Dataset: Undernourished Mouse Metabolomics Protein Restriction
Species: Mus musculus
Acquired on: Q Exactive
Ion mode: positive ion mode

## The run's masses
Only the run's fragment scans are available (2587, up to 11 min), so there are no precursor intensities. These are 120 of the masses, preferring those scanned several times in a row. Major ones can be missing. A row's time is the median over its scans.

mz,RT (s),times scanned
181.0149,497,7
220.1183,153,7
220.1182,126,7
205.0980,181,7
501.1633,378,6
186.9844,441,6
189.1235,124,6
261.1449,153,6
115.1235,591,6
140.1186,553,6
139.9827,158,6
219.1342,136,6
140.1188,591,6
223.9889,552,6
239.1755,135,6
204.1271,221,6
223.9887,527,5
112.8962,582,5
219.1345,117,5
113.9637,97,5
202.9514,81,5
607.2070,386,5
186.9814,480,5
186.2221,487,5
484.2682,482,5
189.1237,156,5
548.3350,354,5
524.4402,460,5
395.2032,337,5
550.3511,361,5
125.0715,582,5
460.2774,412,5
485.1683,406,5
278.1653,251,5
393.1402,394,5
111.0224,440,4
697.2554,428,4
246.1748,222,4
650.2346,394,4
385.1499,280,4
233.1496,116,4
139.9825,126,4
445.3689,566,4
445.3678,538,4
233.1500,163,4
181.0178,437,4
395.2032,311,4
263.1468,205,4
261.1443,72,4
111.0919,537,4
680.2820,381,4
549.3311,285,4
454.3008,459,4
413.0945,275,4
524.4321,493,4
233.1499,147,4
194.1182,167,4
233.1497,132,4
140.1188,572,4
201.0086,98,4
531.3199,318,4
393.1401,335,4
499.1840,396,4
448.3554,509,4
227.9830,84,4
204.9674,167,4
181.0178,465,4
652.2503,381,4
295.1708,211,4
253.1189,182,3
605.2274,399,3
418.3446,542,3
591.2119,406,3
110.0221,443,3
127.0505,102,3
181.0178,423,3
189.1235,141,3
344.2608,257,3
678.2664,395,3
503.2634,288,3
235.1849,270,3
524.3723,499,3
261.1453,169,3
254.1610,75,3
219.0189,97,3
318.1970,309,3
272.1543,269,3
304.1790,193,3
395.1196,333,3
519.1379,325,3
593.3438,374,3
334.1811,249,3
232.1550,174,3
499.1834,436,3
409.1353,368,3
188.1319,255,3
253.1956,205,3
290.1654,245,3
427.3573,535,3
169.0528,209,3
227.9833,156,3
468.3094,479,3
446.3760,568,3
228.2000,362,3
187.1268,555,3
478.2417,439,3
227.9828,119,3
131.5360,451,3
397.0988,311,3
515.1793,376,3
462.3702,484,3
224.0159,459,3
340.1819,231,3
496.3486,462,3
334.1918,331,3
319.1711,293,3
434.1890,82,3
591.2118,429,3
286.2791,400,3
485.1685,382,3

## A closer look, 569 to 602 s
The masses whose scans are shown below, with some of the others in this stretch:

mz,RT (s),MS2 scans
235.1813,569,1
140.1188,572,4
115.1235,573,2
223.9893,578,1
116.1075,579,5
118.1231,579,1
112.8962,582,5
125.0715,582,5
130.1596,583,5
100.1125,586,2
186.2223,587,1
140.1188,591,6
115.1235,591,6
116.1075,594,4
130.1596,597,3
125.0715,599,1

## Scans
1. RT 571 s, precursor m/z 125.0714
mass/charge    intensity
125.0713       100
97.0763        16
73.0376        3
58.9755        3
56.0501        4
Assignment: C6H9N2O+; most likely C6H8N2O as [M+H]+. No structure assigned. Estimated probability 0.93.
Assigned peaks:
- 56.0501 C3H6N+
- 97.0763 C5H9N2+
- 125.0713 C6H9N2O+ (precursor)
Candidates, with the chance of each:
- 1,3-dimethylimidazol-1-ium-4-carbaldehyde, Cn1c[n+](C)cc1C=O as [M]+, p=0.17
- 1-ethenyl-3-methylimidazol-2-one, C=Cn1ccn(C)c1=O as [M+H]+, p=0.08
- none of these, p=0.75

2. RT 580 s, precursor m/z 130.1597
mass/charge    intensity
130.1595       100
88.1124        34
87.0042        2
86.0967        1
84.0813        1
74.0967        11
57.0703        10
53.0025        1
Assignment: The ion is C8H20N+. Estimated probability 1.00. Likely class: Organonitrogen compounds.
Assigned peaks:
- 57.0703 C4H9+
- 74.0967 C4H12N+
- 88.1124 C5H14N+
- 130.1595 C8H20N+ (precursor)

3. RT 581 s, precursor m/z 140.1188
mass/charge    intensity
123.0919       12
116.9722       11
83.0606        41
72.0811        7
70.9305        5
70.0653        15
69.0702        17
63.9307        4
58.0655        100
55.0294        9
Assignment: C7H14N3+; most likely C7H13N3 as [M+H]+. No structure assigned. Estimated probability 0.95.
Assigned peaks:
- 55.0294 C2H3N2+
- 58.0655 C3H8N+
- 69.0702 C5H9+
- 70.0653 C4H8N+
- 72.0811 C4H10N+
- 83.0606 C4H7N2+
- 123.0919 C7H11N2+
Candidates for C7H13N3 [M+H]+, with the chance of each:
- Triazabicyclodecene, C1CN=C2NCCCN2C1, p=0.23
- none of these, p=0.77

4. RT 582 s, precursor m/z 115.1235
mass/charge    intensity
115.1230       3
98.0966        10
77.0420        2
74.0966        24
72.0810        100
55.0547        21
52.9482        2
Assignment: C6H15N2+; most likely C6H14N2 as [M+H]+. No structure assigned. Estimated probability 0.97.
Assigned peaks:
- 55.0547 C4H7+
- 72.0810 C4H10N+
- 74.0966 C4H12N+
- 98.0966 C6H12N+
- 115.1230 C6H15N2+ (precursor)

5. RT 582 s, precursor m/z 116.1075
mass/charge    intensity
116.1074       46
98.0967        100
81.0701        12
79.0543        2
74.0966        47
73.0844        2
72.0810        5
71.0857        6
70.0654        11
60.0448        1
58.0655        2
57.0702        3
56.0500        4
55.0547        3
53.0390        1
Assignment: The ion is C6H14NO+. Estimated probability 1.00.
Assigned peaks:
- 56.0500 C3H6N+
- 70.0654 C4H8N+
- 71.0857 C5H11+
- 72.0810 C4H10N+
- 74.0966 C4H12N+
- 81.0701 C6H9+
- 98.0967 C6H12N+
- 116.1074 C6H14NO+ (precursor)

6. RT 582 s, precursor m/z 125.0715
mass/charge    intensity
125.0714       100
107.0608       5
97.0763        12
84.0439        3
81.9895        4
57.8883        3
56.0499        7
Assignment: C6H9N2O+; most likely C6H8N2O as [M+H]+. No structure assigned. Estimated probability 0.96.
Assigned peaks:
- 56.0499 C3H6N+
- 84.0439 C4H6NO+
- 97.0763 C5H9N2+
- 107.0608 C6H7N2+
- 125.0714 C6H9N2O+ (precursor)

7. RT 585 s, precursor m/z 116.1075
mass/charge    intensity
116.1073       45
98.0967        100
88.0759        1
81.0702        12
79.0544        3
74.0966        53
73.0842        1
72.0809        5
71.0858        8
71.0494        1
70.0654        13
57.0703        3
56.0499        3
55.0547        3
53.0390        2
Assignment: The ion is C6H14NO+. Estimated probability 1.00.
Assigned peaks:
- 70.0654 C4H8N+
- 71.0858 C5H11+
- 72.0809 C4H10N+
- 74.0966 C4H12N+
- 81.0702 C6H9+
- 98.0967 C6H12N+
- 116.1073 C6H14NO+ (precursor)

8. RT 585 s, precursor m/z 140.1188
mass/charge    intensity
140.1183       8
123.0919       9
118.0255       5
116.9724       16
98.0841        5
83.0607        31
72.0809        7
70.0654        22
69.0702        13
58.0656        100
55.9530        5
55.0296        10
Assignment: C7H14N3+; most likely C7H13N3 as [M+H]+. No structure assigned. Estimated probability 0.95.
Assigned peaks:
- 55.0296 C2H3N2+
- 58.0656 C3H8N+
- 69.0702 C5H9+
- 70.0654 C4H8N+
- 72.0809 C4H10N+
- 83.0607 C4H7N2+
- 123.0919 C7H11N2+
- 140.1183 C7H14N3+ (precursor)
Candidates for C7H13N3 [M+H]+, with the chance of each:
- Triazabicyclodecene, C1CN=C2NCCCN2C1, p=0.23
- none of these, p=0.77

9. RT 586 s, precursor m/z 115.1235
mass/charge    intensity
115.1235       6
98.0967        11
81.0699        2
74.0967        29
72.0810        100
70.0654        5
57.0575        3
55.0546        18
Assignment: C6H15N2+; most likely C6H14N2 as [M+H]+. No structure assigned. Estimated probability 0.97.
Assigned peaks:
- 55.0546 C4H7+
- 70.0654 C4H8N+
- 72.0810 C4H10N+
- 74.0967 C4H12N+
- 98.0967 C6H12N+
- 115.1235 C6H15N2+ (precursor)

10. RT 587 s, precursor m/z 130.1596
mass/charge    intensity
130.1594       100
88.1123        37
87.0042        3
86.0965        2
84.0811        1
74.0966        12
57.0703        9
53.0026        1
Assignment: The ion is C8H20N+. Estimated probability 1.00. Likely class: Organonitrogen compounds. Possibly formed in the source.
Assigned peaks:
- 57.0703 C4H9+
- 74.0966 C4H12N+
- 86.0965 C5H12N+
- 88.1123 C5H14N+
- 130.1594 C8H20N+ (precursor)

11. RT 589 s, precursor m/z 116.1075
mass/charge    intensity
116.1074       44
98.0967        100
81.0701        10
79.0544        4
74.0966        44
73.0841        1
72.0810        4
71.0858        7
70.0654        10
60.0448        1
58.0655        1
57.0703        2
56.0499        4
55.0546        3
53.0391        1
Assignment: The ion is C6H14NO+. Estimated probability 1.00.
Assigned peaks:
- 70.0654 C4H8N+
- 71.0858 C5H11+
- 74.0966 C4H12N+
- 81.0701 C6H9+
- 98.0967 C6H12N+
- 116.1074 C6H14NO+ (precursor)

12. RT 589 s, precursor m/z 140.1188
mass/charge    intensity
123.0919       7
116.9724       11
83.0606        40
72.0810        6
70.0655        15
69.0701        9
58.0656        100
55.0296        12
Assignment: C7H14N3+; most likely C7H13N3 as [M+H]+. No structure assigned. Estimated probability 0.95.
Assigned peaks:
- 55.0296 C2H3N2+
- 58.0656 C3H8N+
- 69.0701 C5H9+
- 70.0655 C4H8N+
- 72.0810 C4H10N+
- 83.0606 C4H7N2+
- 123.0919 C7H11N2+
Candidates for C7H13N3 [M+H]+, with the chance of each:
- Triazabicyclodecene, C1CN=C2NCCCN2C1, p=0.23
- none of these, p=0.77

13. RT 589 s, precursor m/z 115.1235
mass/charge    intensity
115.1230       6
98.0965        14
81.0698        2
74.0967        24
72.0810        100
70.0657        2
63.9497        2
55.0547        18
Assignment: C6H15N2+; most likely C6H14N2 as [M+H]+. No structure assigned. Estimated probability 0.97.
Assigned peaks:
- 55.0547 C4H7+
- 72.0810 C4H10N+
- 74.0967 C4H12N+
- 98.0965 C6H12N+
- 115.1230 C6H15N2+ (precursor)

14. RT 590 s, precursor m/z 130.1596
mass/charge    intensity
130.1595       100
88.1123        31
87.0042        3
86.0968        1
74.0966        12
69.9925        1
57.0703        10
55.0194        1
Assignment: The ion is C8H20N+. Estimated probability 1.00. Likely class: Organonitrogen compounds. Possibly formed in the source.
Assigned peaks:
- 57.0703 C4H9+
- 74.0966 C4H12N+
- 86.0968 C5H12N+
- 88.1123 C5H14N+
- 130.1595 C8H20N+ (precursor)

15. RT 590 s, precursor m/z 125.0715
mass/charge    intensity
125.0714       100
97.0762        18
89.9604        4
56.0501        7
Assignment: C6H9N2O+; most likely C6H8N2O as [M+H]+. No structure assigned. Estimated probability 0.98.
Assigned peaks:
- 56.0501 C3H6N+
- 97.0762 C5H9N2+
- 125.0714 C6H9N2O+ (precursor)

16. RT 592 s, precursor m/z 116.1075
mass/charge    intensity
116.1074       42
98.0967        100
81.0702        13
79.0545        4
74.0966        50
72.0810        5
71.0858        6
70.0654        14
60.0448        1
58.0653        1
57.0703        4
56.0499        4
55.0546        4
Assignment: The ion is C6H14NO+. Estimated probability 1.00.
Assigned peaks:
- 55.0546 C4H7+
- 56.0499 C3H6N+
- 70.0654 C4H8N+
- 71.0858 C5H11+
- 72.0810 C4H10N+
- 74.0966 C4H12N+
- 81.0702 C6H9+
- 98.0967 C6H12N+
- 116.1074 C6H14NO+ (precursor)

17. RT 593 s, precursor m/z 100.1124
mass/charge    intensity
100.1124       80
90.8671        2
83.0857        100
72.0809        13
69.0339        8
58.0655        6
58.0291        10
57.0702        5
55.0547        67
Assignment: The ion is C6H14N+. Estimated probability 1.00. Likely class: Organonitrogen compounds.
Assigned peaks:
- 55.0547 C4H7+
- 57.0702 C4H9+
- 58.0655 C3H8N+
- 72.0809 C4H10N+
- 83.0857 C6H11+
- 100.1124 C6H14N+ (precursor)

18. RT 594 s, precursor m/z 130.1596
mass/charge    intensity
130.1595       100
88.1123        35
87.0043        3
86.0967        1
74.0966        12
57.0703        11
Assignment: The ion is C8H20N+. Estimated probability 1.00. Likely class: Organonitrogen compounds.
Assigned peaks:
- 57.0703 C4H9+
- 74.0966 C4H12N+
- 88.1123 C5H14N+
- 130.1595 C8H20N+ (precursor)

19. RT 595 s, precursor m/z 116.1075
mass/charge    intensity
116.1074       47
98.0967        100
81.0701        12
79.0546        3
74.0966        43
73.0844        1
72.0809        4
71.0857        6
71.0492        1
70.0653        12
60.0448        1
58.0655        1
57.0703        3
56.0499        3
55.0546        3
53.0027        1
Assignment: The ion is C6H14NO+. Estimated probability 1.00.
Assigned peaks:
- 70.0653 C4H8N+
- 71.0857 C5H11+
- 74.0966 C4H12N+
- 81.0701 C6H9+
- 98.0967 C6H12N+
- 116.1074 C6H14NO+ (precursor)

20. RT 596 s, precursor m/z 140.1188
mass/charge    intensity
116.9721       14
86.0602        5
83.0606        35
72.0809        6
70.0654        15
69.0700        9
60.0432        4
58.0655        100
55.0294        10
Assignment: C7H14N3+; most likely C7H13N3 as [M+H]+. No structure assigned. Estimated probability 0.94.
Assigned peaks:
- 55.0294 C2H3N2+
- 58.0655 C3H8N+
- 69.0700 C5H9+
- 70.0654 C4H8N+
- 72.0809 C4H10N+
- 83.0606 C4H7N2+
Candidates for C7H13N3 [M+H]+, with the chance of each:
- Triazabicyclodecene, C1CN=C2NCCCN2C1, p=0.23
- none of these, p=0.77

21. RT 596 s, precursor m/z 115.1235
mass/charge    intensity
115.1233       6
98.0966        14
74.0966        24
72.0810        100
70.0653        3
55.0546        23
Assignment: C6H15N2+; most likely C6H14N2 as [M+H]+. No structure assigned. Estimated probability 0.97.
Assigned peaks:
- 55.0546 C4H7+
- 72.0810 C4H10N+
- 74.0966 C4H12N+
- 98.0966 C6H12N+
- 115.1233 C6H15N2+ (precursor)

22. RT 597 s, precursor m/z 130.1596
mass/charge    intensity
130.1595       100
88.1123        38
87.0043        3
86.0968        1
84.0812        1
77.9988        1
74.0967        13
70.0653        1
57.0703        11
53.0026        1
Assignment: The ion is C8H20N+. Estimated probability 1.00. Likely class: Organonitrogen compounds.
Assigned peaks:
- 57.0703 C4H9+
- 74.0967 C4H12N+
- 88.1123 C5H14N+
- 130.1595 C8H20N+ (precursor)

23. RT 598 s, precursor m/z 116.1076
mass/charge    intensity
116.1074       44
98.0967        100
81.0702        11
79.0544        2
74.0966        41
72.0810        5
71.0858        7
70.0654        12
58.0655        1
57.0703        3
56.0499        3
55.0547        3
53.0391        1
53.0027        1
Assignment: The ion is C6H14NO+. Estimated probability 1.00.
Assigned peaks:
- 70.0654 C4H8N+
- 71.0858 C5H11+
- 72.0810 C4H10N+
- 74.0966 C4H12N+
- 81.0702 C6H9+
- 98.0967 C6H12N+
- 116.1074 C6H14NO+ (precursor)

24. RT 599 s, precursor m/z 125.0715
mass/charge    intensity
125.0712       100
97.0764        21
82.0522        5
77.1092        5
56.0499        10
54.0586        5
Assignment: C6H9N2O+; most likely C6H8N2O as [M+H]+. No structure assigned. Estimated probability 0.98.
Assigned peaks:
- 56.0499 C3H6N+
- 97.0764 C5H9N2+
- 125.0712 C6H9N2O+ (precursor)
Candidates for C6H8N2O [M+H]+, with the chance of each:
- 2,3-dimethyl-5-methylideneimidazol-4-one, C=C1N=C(C)N(C)C1=O, p=0.07
- N-(1-cyanocyclopropyl)-N-methylformamide, CN(C=O)C1(C#N)CC1, p=0.06
- 2-hydroxy-3,6-dimethylpyrazine, Cc1cnc(C)c(=O)[nH]1, p=0.06
- none of these, p=0.81

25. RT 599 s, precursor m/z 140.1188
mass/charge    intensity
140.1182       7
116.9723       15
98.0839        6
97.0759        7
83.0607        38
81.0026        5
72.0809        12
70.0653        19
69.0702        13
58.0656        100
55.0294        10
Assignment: C7H14N3+; most likely C7H13N3 as [M+H]+. No structure assigned. Estimated probability 0.94.
Assigned peaks:
- 55.0294 C2H3N2+
- 58.0656 C3H8N+
- 69.0702 C5H9+
- 70.0653 C4H8N+
- 72.0809 C4H10N+
- 83.0607 C4H7N2+
- 97.0759 C5H9N2+
- 140.1182 C7H14N3+ (precursor)
Candidates for C7H13N3 [M+H]+, with the chance of each:
- Triazabicyclodecene, C1CN=C2NCCCN2C1, p=0.23
- none of these, p=0.77

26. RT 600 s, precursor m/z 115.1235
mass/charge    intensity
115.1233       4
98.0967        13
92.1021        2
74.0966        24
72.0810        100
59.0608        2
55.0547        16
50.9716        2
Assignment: C6H15N2+; most likely C6H14N2 as [M+H]+. No structure assigned. Estimated probability 0.97.
Assigned peaks:
- 55.0547 C4H7+
- 72.0810 C4H10N+
- 74.0966 C4H12N+
- 98.0967 C6H12N+
- 115.1233 C6H15N2+ (precursor)

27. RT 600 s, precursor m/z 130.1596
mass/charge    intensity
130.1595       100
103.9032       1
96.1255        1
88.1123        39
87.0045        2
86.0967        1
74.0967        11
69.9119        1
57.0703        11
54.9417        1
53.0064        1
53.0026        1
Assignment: The ion is C8H20N+. Estimated probability 1.00. Likely class: Organonitrogen compounds.
Assigned peaks:
- 57.0703 C4H9+
- 74.0967 C4H12N+
- 88.1123 C5H14N+
- 130.1595 C8H20N+ (precursor)

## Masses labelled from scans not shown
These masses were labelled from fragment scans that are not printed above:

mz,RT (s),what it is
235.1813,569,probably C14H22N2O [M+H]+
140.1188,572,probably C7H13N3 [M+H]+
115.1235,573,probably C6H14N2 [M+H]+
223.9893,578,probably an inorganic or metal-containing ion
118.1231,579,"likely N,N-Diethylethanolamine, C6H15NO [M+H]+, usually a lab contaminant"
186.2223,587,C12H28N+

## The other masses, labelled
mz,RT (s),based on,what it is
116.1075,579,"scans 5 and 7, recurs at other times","C6H14NO+ (perhaps background, or a peak's tail)"
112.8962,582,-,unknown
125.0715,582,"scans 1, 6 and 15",probably C6H8N2O [M+H]+
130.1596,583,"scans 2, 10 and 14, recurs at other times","C8H20N+ (perhaps background, or a peak's tail)"
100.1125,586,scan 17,C6H14N+
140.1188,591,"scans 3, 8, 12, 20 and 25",probably C7H13N3 [M+H]+
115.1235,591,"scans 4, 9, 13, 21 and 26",probably C6H14N2 [M+H]+
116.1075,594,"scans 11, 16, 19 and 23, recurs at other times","C6H14NO+ (perhaps background, or a peak's tail)"
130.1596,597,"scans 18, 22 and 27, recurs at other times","C8H20N+ (perhaps background, or a peak's tail)"
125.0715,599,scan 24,probably C6H8N2O [M+H]+